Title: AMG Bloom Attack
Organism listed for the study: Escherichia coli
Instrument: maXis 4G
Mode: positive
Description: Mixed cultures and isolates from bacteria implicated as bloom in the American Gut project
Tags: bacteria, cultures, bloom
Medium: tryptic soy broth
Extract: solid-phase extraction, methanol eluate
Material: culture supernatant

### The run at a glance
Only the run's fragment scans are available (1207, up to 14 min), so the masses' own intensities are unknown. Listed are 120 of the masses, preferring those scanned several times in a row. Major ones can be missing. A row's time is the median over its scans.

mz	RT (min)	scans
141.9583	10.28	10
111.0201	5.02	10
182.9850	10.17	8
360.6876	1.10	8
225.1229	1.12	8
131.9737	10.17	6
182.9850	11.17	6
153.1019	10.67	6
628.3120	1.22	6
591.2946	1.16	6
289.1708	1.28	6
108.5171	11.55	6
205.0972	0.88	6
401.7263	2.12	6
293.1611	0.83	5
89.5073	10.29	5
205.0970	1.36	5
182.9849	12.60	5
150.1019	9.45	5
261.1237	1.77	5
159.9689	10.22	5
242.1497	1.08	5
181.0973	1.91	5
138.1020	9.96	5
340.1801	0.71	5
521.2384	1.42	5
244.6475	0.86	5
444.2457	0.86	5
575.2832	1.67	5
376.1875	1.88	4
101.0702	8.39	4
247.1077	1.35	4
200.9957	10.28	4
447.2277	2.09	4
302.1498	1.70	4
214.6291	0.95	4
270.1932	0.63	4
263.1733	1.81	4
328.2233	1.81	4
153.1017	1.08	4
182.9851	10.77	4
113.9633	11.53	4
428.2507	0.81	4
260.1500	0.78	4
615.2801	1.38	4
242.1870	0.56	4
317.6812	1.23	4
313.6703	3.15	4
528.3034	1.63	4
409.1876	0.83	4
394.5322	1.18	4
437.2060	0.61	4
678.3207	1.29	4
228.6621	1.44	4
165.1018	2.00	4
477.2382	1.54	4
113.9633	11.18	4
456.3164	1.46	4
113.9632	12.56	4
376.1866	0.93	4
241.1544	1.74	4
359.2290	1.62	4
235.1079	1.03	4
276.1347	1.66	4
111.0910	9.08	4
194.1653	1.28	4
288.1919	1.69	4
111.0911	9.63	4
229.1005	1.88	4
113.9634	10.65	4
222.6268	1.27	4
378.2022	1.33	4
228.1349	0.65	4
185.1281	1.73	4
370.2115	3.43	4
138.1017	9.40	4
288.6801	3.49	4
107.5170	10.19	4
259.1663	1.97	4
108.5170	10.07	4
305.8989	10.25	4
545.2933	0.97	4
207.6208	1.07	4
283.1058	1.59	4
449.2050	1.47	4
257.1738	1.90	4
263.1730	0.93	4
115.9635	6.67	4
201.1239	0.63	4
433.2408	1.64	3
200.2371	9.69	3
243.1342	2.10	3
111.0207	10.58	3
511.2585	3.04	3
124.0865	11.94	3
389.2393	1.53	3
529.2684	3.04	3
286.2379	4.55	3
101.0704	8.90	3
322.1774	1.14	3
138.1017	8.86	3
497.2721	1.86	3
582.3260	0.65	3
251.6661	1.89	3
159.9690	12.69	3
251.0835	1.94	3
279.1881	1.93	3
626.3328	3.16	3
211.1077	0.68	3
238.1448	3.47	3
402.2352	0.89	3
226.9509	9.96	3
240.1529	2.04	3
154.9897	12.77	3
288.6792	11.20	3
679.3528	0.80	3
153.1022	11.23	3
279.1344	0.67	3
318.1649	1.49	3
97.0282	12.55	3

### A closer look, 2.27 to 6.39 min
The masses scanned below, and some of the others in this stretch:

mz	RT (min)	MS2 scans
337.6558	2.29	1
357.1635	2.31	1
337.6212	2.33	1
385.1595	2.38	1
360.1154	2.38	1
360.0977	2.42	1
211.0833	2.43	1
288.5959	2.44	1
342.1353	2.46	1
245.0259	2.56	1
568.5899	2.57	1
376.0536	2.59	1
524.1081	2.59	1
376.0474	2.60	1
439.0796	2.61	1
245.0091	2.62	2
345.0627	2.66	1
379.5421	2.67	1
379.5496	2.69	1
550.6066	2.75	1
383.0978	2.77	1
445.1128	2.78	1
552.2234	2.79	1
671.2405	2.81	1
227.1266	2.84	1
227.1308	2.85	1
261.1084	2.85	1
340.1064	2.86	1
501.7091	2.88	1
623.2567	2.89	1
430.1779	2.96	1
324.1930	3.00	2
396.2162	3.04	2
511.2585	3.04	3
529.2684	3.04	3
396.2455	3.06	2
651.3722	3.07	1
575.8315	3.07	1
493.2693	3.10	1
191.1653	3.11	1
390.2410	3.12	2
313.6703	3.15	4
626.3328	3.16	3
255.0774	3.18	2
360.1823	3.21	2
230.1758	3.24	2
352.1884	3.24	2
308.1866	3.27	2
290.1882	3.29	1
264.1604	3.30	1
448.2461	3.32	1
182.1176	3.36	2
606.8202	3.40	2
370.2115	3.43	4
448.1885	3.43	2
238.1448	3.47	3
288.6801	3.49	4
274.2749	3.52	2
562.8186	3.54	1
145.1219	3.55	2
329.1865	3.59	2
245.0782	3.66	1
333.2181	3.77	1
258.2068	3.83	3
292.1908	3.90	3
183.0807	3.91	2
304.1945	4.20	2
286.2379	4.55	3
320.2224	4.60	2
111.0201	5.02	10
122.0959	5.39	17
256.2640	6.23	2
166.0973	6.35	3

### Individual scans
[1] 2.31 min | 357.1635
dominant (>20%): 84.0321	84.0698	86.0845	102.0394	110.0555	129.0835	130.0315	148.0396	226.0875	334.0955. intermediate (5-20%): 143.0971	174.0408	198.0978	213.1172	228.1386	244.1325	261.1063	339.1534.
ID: Precursor loses H2O to 339.1534. No formula scored well. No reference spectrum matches.

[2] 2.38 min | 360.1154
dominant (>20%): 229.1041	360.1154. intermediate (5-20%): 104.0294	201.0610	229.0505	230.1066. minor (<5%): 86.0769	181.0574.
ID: Tentative formulas, best first: C18H19FN3O2S+ 0.08. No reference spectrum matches.

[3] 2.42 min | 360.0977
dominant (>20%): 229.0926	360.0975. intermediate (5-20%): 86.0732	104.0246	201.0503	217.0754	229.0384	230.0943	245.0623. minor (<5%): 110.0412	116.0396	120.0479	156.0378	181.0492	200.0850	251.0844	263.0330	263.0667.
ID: Tentative formulas, best first: C15H17F3N3O2S+ 0.68. If right, neutral C15H16F3N3O2S, [M+H]+. Assuming C15H17F3N3O2S+: assigned product ions: 217.0754 C12H10FN2O+, 120.0479 C4H10NOS+. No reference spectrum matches.

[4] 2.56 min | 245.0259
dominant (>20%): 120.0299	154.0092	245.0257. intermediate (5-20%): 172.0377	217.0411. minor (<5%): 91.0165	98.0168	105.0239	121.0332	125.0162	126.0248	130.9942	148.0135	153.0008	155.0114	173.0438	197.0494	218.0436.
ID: Tentative formulas, best first: C8H10ClN4OS+ 0.41. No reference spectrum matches.

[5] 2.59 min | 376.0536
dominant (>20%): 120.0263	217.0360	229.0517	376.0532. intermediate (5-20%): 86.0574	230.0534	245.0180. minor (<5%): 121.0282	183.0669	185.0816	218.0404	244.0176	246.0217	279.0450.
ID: No formula scored well. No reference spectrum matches.

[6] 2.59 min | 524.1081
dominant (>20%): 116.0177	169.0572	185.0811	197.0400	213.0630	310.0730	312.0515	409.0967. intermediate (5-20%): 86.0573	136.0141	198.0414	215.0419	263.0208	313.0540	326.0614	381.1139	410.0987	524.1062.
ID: No formula scored well. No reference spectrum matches.

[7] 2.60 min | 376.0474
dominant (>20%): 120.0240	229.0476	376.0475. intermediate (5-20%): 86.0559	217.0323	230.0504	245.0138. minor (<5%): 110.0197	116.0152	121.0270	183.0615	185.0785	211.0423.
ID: No formula scored well. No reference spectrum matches.

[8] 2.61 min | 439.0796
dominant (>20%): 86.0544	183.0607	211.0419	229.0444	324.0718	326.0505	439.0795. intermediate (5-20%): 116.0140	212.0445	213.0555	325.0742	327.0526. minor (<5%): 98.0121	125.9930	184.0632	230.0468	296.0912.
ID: Tentative formulas, best first: C18H19N2O9S+ 0.09. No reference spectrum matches.

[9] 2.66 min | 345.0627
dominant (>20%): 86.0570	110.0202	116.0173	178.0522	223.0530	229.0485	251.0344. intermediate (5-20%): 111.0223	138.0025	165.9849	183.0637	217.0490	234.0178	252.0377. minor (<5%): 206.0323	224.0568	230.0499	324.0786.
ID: Tentative formulas, best first: C9H18ClN4O6S+ 0.33. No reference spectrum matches.

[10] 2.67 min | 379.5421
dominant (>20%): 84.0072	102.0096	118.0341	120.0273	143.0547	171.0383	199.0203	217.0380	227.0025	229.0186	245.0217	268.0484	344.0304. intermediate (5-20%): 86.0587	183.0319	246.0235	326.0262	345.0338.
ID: Fragments with one fitting formula: 171.0383 C6H7N2O4+, 86.0587 C4H8NO+, 84.0072 C3H2NO2+. No formula scored well. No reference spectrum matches.

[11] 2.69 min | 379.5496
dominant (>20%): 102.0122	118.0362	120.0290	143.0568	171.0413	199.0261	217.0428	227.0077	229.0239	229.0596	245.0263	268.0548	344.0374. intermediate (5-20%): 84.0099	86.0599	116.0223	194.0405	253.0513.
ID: Fragments with one fitting formula: 86.0599 C4H8NO+. No formula scored well. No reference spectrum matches.

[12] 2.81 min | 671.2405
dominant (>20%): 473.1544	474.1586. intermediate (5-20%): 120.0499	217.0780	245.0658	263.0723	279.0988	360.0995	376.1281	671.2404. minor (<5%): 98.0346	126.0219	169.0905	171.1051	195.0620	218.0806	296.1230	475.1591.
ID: No formula scored well. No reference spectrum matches.

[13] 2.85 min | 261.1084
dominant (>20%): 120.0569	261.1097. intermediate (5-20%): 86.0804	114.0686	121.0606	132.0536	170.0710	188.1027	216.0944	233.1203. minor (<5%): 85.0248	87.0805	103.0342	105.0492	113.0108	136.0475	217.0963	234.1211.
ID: Tentative formulas, best first: C10H17N2O6+ 0.09. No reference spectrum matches.

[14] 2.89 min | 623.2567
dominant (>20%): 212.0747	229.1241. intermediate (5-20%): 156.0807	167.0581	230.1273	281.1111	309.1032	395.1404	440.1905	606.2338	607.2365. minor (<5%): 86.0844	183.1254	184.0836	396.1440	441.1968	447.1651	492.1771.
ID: Fragments with one fitting formula: 156.0807 C11H10N+. Tentative formulas, best first: C28H39N4O12+ 0.29. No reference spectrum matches.

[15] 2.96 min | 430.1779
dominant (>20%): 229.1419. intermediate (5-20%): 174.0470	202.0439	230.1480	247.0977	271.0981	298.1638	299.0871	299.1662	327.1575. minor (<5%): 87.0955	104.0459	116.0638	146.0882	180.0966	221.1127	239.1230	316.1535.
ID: Tentative formulas, best first: C22H28N3O4S+ 0.13. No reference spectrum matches.

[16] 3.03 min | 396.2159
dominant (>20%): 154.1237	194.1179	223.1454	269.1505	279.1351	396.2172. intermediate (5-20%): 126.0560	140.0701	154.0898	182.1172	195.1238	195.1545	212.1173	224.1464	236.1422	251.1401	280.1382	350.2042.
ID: Likely formula C19H29N3O6 ([M+H]+, ion C19H30N3O6+). Estimated probability 0.74. Class: Carboxylic acids and derivatives.
Peak formulas, by exact mass: 126.0560 C6H8NO2+ | 140.0701 C7H10NO2+ | 154.1237 C9H16NO+ | 182.1172 C10H16NO2+ | 194.1179 C11H16NO2+ | 212.1173 C13H14N3+ | 236.1422 C17H18N+ | 279.1351 C14H19N2O4+ | 350.2042 C18H28N3O4+ (loss of CH2O2)

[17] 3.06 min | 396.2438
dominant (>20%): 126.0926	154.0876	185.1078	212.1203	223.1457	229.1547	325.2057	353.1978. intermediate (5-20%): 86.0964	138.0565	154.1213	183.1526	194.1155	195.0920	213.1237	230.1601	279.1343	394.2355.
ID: Fragments with one fitting formula: 126.0926 C7H12NO+, 86.0964 C5H12N+. No formula scored well. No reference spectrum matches.

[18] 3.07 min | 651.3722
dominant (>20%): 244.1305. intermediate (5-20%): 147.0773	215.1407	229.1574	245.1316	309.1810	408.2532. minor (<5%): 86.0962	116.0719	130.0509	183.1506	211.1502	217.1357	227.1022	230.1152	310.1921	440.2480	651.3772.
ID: Likely formula C31H50N6O9 ([M+H]+, ion C31H51N6O9+). Estimated probability 0.89.
Peak formulas, by exact mass: 147.0773 C5H11N2O3+ | 229.1574 C16H21O+ | 408.2532 C26H34NO3+ | 440.2480 C20H34N5O6+ | 651.3772 precursor

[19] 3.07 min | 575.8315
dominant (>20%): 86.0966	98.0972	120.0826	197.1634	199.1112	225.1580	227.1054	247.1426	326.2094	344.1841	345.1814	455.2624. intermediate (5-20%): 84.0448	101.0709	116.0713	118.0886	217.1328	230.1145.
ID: Fragments with one fitting formula: 116.0713 C5H10NO2+, 101.0709 C4H9N2O+, 98.0972 C6H12N+, 86.0966 C5H12N+, 84.0448 C4H6NO+. No formula scored well. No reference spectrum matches.

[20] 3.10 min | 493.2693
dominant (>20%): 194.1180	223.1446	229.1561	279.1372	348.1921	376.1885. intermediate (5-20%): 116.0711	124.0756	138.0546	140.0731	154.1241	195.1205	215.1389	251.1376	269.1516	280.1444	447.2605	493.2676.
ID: Likely formula C24H36N4O7 ([M+H]+, ion C24H37N4O7+). Estimated probability 0.85.
Peak formulas, by exact mass: 116.0711 C5H10NO2+ | 124.0756 C7H10NO+ | 138.0546 C7H8NO2+ | 194.1180 C11H16NO2+ | 215.1389 C10H19N2O3+ | 223.1446 C12H19N2O2+ | 251.1376 C13H19N2O3+ | 447.2605 C23H35N4O5+ (loss of CH2O2) | 493.2676 precursor

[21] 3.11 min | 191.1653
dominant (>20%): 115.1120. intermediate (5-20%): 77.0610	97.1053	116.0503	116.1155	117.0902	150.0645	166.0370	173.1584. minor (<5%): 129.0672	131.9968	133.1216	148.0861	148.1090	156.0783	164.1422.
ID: Likely formula C10H22O3 ([M+H]+, ion C10H23O3+). Estimated probability 0.80. Class: Organooxygen compounds. A better scan would help confirm this.
Peak formulas, by exact mass: 77.0610 C3H9O2+ | 115.1120 C7H15O+ (loss of C3H8O2) | 117.0902 C6H13O2+ (loss of C4H10O) | 133.1216 C7H17O2+ (loss of C3H6O)

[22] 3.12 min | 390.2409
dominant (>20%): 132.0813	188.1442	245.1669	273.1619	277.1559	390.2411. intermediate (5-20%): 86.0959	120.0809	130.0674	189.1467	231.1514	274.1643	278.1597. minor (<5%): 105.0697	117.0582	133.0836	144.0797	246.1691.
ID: Tentative composition C21H32N3O4+. Estimated probability 0.78.
Peak formulas, by exact mass: 86.0959 C5H12N+ | 105.0697 C8H9+ | 120.0809 C8H10N+ | 132.0813 C9H10N+ | 188.1442 C13H18N+ | 273.1619 C16H21N2O2+ | 390.2411 precursor

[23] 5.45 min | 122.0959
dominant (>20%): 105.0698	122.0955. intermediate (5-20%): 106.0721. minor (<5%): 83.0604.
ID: Composition C8H12N+; not identified further. Estimated probability 1.00. Class: Benzene and substituted derivatives.
Peak formulas, by exact mass: 105.0698 C8H9+ (loss of NH3) | 122.0955 precursor

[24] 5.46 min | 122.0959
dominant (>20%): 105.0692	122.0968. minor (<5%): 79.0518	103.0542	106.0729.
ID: Composition C8H12N+; not identified further. Estimated probability 1.00. Class: Benzene and substituted derivatives.
Peak formulas, by exact mass: 105.0692 C8H9+ (loss of NH3) | 122.0968 precursor

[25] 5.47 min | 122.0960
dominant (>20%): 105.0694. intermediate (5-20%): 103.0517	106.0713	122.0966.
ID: Composition C8H12N+; not identified further. Estimated probability 1.00. Class: Benzene and substituted derivatives.
Peak formulas, by exact mass: 105.0694 C8H9+ (loss of NH3) | 122.0966 precursor

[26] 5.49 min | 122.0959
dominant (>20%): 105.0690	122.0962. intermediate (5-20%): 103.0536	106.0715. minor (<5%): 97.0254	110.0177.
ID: Composition C8H12N+; not identified further. Estimated probability 1.00. Class: Benzene and substituted derivatives.
Peak formulas, by exact mass: 105.0690 C8H9+ (loss of NH3) | 122.0962 precursor

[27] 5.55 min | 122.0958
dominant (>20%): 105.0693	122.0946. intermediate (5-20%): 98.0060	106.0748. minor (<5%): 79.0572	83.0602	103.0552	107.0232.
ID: Composition C8H12N+; not identified further. Estimated probability 1.00. Class: Benzene and substituted derivatives.
Peak formulas, by exact mass: 105.0693 C8H9+ (loss of NH3) | 122.0946 precursor

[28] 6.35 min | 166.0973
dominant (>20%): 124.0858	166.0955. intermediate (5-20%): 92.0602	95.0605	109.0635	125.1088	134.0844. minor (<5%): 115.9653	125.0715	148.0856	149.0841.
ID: Likely formula C8H11N3O ([M+H]+, ion C8H12N3O+). Estimated probability 0.84.
Chance of each structure for C8H11N3O [M+H]+: CC(=O)Nc1cc(C)cc(N)n1 (in silico), p=4% | CC(=O)Nc1ccc(C)c(N)n1 (in silico), p=3% | CC(=O)Nc1nc(N)ccc1C (in silico), p=3% | something else, p=90%
Peak formulas, by exact mass: 95.0605 C5H7N2+ (loss of C3H5NO) | 109.0635 C7H9O+ (loss of CH3N3) | 124.0858 C6H10N3+ (loss of C2H2O) | 125.0715 C6H9N2O+ (loss of C2H3N) | 148.0856 C8H10N3+ (loss of H2O) | 166.0955 precursor

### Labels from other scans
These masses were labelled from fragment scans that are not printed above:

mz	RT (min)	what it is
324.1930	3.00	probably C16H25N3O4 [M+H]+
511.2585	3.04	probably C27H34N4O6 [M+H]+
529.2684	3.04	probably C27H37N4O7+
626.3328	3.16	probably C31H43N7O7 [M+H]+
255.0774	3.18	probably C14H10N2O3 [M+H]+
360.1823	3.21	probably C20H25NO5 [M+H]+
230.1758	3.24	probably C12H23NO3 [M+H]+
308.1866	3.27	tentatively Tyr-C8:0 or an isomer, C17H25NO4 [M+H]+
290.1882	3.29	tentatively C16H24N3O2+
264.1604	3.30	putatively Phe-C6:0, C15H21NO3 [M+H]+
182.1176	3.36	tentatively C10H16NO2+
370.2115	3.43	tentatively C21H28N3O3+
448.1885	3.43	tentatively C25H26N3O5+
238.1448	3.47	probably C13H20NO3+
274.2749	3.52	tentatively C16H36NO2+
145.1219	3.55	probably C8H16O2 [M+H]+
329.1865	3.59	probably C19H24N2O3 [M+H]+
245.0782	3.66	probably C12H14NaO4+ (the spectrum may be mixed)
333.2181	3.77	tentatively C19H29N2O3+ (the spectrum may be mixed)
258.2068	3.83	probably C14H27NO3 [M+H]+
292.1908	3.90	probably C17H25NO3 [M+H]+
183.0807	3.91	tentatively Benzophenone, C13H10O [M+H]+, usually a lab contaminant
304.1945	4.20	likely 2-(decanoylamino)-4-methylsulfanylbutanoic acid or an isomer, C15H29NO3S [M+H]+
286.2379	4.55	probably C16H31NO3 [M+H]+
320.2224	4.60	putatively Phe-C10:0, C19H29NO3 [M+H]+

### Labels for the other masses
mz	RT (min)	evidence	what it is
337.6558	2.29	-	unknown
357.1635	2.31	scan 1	unknown
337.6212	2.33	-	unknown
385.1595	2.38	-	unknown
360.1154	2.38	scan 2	unknown
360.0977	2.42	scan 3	unknown
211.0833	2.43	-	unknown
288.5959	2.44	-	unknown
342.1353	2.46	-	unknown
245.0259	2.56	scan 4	unknown
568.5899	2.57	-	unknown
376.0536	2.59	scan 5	unknown
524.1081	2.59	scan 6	unknown
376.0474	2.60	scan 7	unknown
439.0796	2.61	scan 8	unknown
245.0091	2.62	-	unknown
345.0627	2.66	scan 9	unknown
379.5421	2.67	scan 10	unknown
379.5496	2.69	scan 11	unknown
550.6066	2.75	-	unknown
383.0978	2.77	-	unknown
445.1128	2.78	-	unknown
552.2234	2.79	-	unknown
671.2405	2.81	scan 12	unknown
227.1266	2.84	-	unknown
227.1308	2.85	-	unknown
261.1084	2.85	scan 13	unknown
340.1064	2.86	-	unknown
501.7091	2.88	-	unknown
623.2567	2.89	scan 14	unknown
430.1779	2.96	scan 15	unknown
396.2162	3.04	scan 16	probably C19H29N3O6 [M+H]+
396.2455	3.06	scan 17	unknown
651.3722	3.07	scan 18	probably C31H50N6O9 [M+H]+
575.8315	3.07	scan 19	unknown
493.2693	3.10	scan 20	probably C24H36N4O7 [M+H]+
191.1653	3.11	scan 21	probably C10H22O3 [M+H]+
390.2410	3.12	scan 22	tentatively C21H32N3O4+
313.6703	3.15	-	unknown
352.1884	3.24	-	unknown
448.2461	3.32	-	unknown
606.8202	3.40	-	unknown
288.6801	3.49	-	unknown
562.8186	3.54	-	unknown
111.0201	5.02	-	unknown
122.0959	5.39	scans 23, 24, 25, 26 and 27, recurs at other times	C8H12N+ (perhaps background, or a peak's tail)
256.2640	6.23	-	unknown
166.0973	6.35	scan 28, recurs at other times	probably C8H11N3O [M+H]+ (perhaps background, or a peak's tail)